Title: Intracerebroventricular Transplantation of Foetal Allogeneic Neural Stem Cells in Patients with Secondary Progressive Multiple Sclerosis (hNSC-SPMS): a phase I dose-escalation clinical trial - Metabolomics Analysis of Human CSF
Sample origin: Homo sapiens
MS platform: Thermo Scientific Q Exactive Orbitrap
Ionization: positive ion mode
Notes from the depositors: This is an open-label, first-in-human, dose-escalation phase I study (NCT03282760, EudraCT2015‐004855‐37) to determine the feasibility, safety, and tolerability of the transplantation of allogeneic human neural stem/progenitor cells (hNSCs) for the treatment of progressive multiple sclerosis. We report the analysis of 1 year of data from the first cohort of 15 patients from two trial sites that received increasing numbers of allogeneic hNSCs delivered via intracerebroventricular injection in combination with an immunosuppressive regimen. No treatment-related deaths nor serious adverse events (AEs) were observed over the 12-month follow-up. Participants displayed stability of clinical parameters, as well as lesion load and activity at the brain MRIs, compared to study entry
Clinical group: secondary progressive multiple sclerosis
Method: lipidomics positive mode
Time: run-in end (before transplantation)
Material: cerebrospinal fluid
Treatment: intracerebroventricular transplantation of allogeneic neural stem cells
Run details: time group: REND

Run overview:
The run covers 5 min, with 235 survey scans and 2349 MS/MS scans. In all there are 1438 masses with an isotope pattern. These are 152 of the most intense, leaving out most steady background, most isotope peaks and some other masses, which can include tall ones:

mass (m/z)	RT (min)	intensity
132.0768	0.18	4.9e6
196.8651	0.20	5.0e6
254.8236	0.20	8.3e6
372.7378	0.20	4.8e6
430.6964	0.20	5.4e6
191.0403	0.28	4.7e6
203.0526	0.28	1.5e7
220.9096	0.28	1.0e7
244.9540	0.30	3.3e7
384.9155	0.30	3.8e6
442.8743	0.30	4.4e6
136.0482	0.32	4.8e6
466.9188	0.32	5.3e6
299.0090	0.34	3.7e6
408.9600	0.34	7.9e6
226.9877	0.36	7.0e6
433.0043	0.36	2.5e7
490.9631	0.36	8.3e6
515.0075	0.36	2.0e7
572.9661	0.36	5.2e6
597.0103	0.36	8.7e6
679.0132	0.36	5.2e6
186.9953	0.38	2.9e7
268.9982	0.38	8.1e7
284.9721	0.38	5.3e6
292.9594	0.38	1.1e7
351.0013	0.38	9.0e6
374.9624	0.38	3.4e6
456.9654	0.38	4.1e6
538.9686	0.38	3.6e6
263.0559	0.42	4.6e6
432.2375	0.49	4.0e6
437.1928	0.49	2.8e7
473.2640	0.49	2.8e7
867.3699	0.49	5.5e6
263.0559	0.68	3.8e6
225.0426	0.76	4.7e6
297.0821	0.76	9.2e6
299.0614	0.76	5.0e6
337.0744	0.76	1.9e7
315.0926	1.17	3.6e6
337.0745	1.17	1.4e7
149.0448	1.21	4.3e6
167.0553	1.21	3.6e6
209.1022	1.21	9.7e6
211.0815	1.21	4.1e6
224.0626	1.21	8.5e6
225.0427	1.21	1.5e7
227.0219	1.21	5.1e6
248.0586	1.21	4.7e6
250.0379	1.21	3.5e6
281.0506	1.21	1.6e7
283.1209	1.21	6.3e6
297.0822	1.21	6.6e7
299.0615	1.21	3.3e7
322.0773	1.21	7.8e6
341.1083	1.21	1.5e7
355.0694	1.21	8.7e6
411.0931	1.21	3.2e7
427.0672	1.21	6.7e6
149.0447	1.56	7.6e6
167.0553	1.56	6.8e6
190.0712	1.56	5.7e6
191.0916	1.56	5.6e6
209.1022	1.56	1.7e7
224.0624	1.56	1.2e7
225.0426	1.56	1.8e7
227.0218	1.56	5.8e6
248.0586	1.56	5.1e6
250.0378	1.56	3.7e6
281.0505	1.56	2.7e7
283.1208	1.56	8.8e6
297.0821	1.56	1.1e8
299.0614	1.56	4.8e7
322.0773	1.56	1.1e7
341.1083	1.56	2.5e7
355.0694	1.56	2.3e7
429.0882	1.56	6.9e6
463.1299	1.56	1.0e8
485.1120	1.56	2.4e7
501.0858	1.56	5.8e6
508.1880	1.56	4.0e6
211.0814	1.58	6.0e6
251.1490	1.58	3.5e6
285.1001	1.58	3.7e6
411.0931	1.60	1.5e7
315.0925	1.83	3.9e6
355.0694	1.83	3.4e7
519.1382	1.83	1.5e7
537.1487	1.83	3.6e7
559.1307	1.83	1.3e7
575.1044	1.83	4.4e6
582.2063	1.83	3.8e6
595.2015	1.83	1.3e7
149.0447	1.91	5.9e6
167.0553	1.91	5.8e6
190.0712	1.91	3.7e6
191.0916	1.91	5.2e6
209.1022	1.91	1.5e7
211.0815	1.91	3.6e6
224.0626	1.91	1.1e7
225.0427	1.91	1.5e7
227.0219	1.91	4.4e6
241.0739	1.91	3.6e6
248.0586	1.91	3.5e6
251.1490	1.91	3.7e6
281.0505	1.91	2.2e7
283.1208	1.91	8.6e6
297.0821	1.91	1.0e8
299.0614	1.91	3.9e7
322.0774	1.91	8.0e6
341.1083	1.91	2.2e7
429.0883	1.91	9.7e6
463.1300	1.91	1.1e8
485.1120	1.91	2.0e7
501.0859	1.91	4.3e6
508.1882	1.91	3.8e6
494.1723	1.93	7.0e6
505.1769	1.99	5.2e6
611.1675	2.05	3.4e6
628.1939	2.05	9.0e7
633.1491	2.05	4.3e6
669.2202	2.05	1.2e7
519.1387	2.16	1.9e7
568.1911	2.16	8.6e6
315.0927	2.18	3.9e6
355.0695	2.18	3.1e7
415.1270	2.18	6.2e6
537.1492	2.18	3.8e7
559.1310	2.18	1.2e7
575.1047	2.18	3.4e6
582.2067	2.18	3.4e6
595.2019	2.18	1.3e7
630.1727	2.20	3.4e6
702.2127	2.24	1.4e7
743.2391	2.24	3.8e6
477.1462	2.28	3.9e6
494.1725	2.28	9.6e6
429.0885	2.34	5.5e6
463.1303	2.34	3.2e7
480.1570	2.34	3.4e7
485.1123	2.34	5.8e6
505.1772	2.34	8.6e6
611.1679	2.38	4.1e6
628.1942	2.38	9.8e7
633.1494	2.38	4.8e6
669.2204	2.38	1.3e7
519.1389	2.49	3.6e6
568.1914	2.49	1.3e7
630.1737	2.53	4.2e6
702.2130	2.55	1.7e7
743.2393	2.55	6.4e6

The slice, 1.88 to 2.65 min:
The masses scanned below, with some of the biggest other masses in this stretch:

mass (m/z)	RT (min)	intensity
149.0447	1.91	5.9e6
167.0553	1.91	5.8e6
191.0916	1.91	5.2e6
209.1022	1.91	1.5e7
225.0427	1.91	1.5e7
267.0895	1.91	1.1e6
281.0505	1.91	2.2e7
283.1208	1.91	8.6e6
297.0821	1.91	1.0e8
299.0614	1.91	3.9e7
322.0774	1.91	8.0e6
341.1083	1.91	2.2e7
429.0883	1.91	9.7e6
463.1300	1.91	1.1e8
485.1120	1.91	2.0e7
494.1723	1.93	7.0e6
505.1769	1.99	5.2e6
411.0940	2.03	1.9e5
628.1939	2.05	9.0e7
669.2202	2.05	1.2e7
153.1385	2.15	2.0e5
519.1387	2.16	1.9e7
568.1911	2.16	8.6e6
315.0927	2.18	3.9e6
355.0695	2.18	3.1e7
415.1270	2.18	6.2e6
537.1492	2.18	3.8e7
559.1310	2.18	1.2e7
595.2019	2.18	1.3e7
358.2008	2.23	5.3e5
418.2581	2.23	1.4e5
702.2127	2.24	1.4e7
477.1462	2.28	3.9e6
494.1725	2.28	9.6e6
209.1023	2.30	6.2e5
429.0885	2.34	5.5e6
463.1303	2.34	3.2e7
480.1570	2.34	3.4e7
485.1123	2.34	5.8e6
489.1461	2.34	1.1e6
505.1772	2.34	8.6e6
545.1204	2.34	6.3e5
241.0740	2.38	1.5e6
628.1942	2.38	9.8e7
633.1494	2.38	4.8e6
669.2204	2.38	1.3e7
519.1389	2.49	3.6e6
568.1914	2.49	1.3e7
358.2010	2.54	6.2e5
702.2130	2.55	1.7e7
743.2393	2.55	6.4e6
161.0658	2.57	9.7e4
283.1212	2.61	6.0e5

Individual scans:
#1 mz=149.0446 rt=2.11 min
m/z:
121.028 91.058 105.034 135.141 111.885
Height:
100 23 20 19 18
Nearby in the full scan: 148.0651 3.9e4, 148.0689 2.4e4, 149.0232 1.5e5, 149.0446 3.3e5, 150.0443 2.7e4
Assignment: Best ion formula, uncertain: C5H9O5+.

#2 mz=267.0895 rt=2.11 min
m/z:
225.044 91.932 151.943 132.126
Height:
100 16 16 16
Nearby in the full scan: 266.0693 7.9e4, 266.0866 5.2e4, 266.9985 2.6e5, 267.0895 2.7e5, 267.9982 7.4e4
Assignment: Reads as siloxane background ion. A better scan would help confirm this. Estimated probability 0.93. The spectrum may be mixed.

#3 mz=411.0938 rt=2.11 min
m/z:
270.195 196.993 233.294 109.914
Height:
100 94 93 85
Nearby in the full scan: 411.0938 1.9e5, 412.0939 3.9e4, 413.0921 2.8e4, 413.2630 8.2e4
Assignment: Best ion formula, uncertain: C20H15F3N2NaO3+. Another ion of the same compound would help confirm this. Some main peaks are unassigned, so the spectrum may be mixed.

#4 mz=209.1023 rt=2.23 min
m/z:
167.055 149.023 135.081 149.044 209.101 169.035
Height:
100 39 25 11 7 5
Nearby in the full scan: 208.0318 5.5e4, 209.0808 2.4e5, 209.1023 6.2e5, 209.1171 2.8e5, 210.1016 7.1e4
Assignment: Best ion formula, uncertain: C8H17O6+. Estimated probability 0.56. The spectrum may be mixed.
Ranked candidates for C8H16O6 [M+H]+:
  19% propan-2-yl (2S,3R,4R)-2,3,4,5-tetrahydroxypentanoate, CC(C)OC(=O)C(O)C(O)C(O)CO
  81% none of these

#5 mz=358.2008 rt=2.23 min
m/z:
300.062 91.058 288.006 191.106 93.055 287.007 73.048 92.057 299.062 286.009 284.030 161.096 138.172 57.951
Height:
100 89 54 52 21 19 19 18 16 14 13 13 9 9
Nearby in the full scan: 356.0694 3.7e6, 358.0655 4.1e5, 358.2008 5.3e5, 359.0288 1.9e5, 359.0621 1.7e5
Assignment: The ion is C21H28NO4+. Some main peaks are unassigned, so the spectrum may be mixed.

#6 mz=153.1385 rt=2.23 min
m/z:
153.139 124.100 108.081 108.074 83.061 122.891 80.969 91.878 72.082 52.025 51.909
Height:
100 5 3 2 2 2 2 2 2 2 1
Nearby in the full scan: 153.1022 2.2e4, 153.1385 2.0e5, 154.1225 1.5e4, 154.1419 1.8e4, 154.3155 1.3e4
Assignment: Best ion formula, uncertain: C9H17N2+. Estimated probability 0.79.
Ranked candidates for C9H16N2 [M+H]+:
  10% (2-ethyliminocyclohexylidene)methanamine, CCN=C1CCCCC1=CN
  8% 1-N,3-N-diethylcyclopenta-3,5-diene-1,3-diamine, CCNC1=CC=C(NCC)C1
  4% 1-N,3-N-diethylcyclopenta-1,3-diene-1,3-diamine, CCNC1=CCC(NCC)=C1
  78% none of these

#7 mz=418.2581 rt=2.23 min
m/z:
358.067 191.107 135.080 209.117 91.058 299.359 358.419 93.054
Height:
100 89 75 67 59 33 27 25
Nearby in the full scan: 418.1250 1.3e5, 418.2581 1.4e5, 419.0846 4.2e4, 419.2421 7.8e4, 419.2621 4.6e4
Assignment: C24H36NO5+; most likely C24H32O5 as [M+NH4]+. No structure assigned. Estimated probability 0.85.
Ranked candidates for C24H32O5 [M+NH4]+:
  9% CC(C)OCC(O)COc1ccc(C(C)(C)c2ccc(OCC3CO3)cc2)cc1 (in silico)
  5% CCCOCC(O)COc1ccc(C(C)(C)c2ccc(OCC3CO3)cc2)cc1
  86% none of these

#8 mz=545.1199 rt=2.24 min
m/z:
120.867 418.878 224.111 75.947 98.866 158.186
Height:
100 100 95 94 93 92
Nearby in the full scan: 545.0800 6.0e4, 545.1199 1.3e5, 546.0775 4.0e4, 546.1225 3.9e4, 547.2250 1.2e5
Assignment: Reads as inorganic or metal-containing ion. Estimated probability 0.65.

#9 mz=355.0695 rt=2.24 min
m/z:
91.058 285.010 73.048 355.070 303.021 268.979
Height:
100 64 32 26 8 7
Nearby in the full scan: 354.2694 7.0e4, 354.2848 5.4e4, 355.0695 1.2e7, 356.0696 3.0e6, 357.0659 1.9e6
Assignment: Reads as siloxane background ion. Estimated probability 0.95.

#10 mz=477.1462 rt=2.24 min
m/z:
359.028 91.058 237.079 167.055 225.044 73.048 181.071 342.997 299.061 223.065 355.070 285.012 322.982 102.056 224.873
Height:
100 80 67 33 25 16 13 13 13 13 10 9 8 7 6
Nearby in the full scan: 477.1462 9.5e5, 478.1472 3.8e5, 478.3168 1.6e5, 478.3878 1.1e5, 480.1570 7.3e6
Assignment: Reads as siloxane background ion. Estimated probability 0.95.

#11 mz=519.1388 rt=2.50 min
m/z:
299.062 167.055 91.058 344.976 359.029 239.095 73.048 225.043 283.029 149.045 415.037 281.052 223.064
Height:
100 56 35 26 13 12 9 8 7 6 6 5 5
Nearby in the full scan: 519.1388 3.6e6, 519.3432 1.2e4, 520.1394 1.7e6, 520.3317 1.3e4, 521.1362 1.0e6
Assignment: Reads as siloxane background ion. Estimated probability 0.95.

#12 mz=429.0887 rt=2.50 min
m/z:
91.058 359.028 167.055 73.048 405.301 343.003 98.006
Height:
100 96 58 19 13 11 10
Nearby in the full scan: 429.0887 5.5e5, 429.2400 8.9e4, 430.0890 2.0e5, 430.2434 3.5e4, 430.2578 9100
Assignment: Reads as siloxane background ion. Estimated probability 0.95.

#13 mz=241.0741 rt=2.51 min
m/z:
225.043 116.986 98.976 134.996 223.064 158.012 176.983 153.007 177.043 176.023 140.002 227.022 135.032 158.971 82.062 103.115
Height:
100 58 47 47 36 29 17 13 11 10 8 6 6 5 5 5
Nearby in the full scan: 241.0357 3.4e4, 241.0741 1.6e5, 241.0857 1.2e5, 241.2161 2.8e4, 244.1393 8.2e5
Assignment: Reads as siloxane background ion. Estimated probability 0.95. The spectrum may be mixed.

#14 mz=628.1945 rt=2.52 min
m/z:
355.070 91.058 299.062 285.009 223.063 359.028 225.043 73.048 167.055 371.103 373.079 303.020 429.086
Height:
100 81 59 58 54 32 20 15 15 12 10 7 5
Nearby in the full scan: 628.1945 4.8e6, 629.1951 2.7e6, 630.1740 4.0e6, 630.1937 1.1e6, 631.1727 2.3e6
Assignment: Reads as siloxane background ion. Estimated probability 0.95.

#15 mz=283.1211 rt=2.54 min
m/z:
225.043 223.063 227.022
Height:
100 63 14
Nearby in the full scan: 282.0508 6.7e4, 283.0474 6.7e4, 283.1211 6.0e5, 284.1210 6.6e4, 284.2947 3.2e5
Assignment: Reads as siloxane background ion. Estimated probability 0.95.

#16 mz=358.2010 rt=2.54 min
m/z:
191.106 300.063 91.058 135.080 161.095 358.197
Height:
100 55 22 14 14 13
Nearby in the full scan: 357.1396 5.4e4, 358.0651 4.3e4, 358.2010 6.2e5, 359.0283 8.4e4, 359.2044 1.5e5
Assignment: Likely Bisphenol A diglycidyl ether, CC(C)(c1ccc(OCC2CO2)cc1)c1ccc(OCC2CO2)cc1 (C21H24O4, [M+NH4]+). Estimated probability 0.71.
Ranked candidates for C21H24O4 [M+NH4]+:
  71% Bisphenol A diglycidyl ether, CC(C)(c1ccc(OCC2CO2)cc1)c1ccc(OCC2CO2)cc1
  29% none of these

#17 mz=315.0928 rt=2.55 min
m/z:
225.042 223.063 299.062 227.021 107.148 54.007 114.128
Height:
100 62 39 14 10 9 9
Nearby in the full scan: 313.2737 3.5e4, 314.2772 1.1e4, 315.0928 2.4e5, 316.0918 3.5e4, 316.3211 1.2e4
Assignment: Reads as siloxane background ion. Estimated probability 0.95.

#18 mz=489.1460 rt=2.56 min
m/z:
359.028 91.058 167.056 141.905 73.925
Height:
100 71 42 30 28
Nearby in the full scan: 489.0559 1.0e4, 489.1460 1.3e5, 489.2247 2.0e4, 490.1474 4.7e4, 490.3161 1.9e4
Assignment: Reads as siloxane background ion. Estimated probability 0.95.

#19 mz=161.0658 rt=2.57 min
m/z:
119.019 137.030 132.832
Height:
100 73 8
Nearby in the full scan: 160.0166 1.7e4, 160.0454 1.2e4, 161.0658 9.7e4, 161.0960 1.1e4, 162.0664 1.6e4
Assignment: Probably not a sample metabolite as such: magnesium adduct ion, MgC5H13O4+. A better scan would help confirm this. Estimated probability 0.79.

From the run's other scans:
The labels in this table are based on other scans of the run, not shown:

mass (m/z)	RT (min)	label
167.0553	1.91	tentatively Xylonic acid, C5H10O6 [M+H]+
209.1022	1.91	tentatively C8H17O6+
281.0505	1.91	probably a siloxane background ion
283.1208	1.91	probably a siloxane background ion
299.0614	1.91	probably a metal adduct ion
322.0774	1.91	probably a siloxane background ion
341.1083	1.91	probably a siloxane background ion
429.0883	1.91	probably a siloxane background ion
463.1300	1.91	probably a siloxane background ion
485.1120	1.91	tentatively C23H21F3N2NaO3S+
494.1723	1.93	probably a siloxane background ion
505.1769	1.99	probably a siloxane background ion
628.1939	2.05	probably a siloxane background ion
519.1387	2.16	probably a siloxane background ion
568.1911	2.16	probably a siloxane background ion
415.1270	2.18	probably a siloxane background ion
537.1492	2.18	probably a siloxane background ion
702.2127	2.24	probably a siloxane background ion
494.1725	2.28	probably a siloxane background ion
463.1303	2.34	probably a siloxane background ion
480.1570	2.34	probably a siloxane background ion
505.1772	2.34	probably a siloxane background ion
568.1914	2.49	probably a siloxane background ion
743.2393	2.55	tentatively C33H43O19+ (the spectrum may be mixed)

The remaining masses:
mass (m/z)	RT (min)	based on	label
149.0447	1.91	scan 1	tentatively C5H9O5+
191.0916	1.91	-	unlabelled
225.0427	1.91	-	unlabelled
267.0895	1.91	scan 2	probably a siloxane background ion
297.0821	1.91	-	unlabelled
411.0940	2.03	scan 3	tentatively C20H15F3N2NaO3+ (the spectrum may be mixed)
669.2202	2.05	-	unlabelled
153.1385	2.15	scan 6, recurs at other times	tentatively C9H17N2+ (perhaps background, or a peak's tail)
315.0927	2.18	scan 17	probably a siloxane background ion
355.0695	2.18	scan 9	probably a siloxane background ion
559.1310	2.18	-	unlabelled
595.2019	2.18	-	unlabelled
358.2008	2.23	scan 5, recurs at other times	probably C21H28NO4+ (the spectrum may be mixed) (perhaps background, or a peak's tail)
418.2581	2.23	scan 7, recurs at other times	probably C24H32O5 [M+NH4]+ (perhaps background, or a peak's tail)
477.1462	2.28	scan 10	probably a siloxane background ion
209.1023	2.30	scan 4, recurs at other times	tentatively C8H17O6+ (the spectrum may be mixed) (perhaps background, or a peak's tail)
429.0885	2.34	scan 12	probably a siloxane background ion
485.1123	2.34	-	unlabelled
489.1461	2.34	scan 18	probably a siloxane background ion
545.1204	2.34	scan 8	probably an inorganic or metal-containing ion
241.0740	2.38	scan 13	probably a siloxane background ion
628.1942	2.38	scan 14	probably a siloxane background ion
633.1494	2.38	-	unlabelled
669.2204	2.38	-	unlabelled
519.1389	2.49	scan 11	probably a siloxane background ion
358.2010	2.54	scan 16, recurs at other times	likely Bisphenol A diglycidyl ether, C21H24O4 [M+NH4]+, usually a lab contaminant (perhaps background, or a peak's tail)
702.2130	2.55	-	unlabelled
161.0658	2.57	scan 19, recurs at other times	probably a magnesium adduct ion (perhaps background, or a peak's tail)
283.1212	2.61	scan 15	probably a siloxane background ion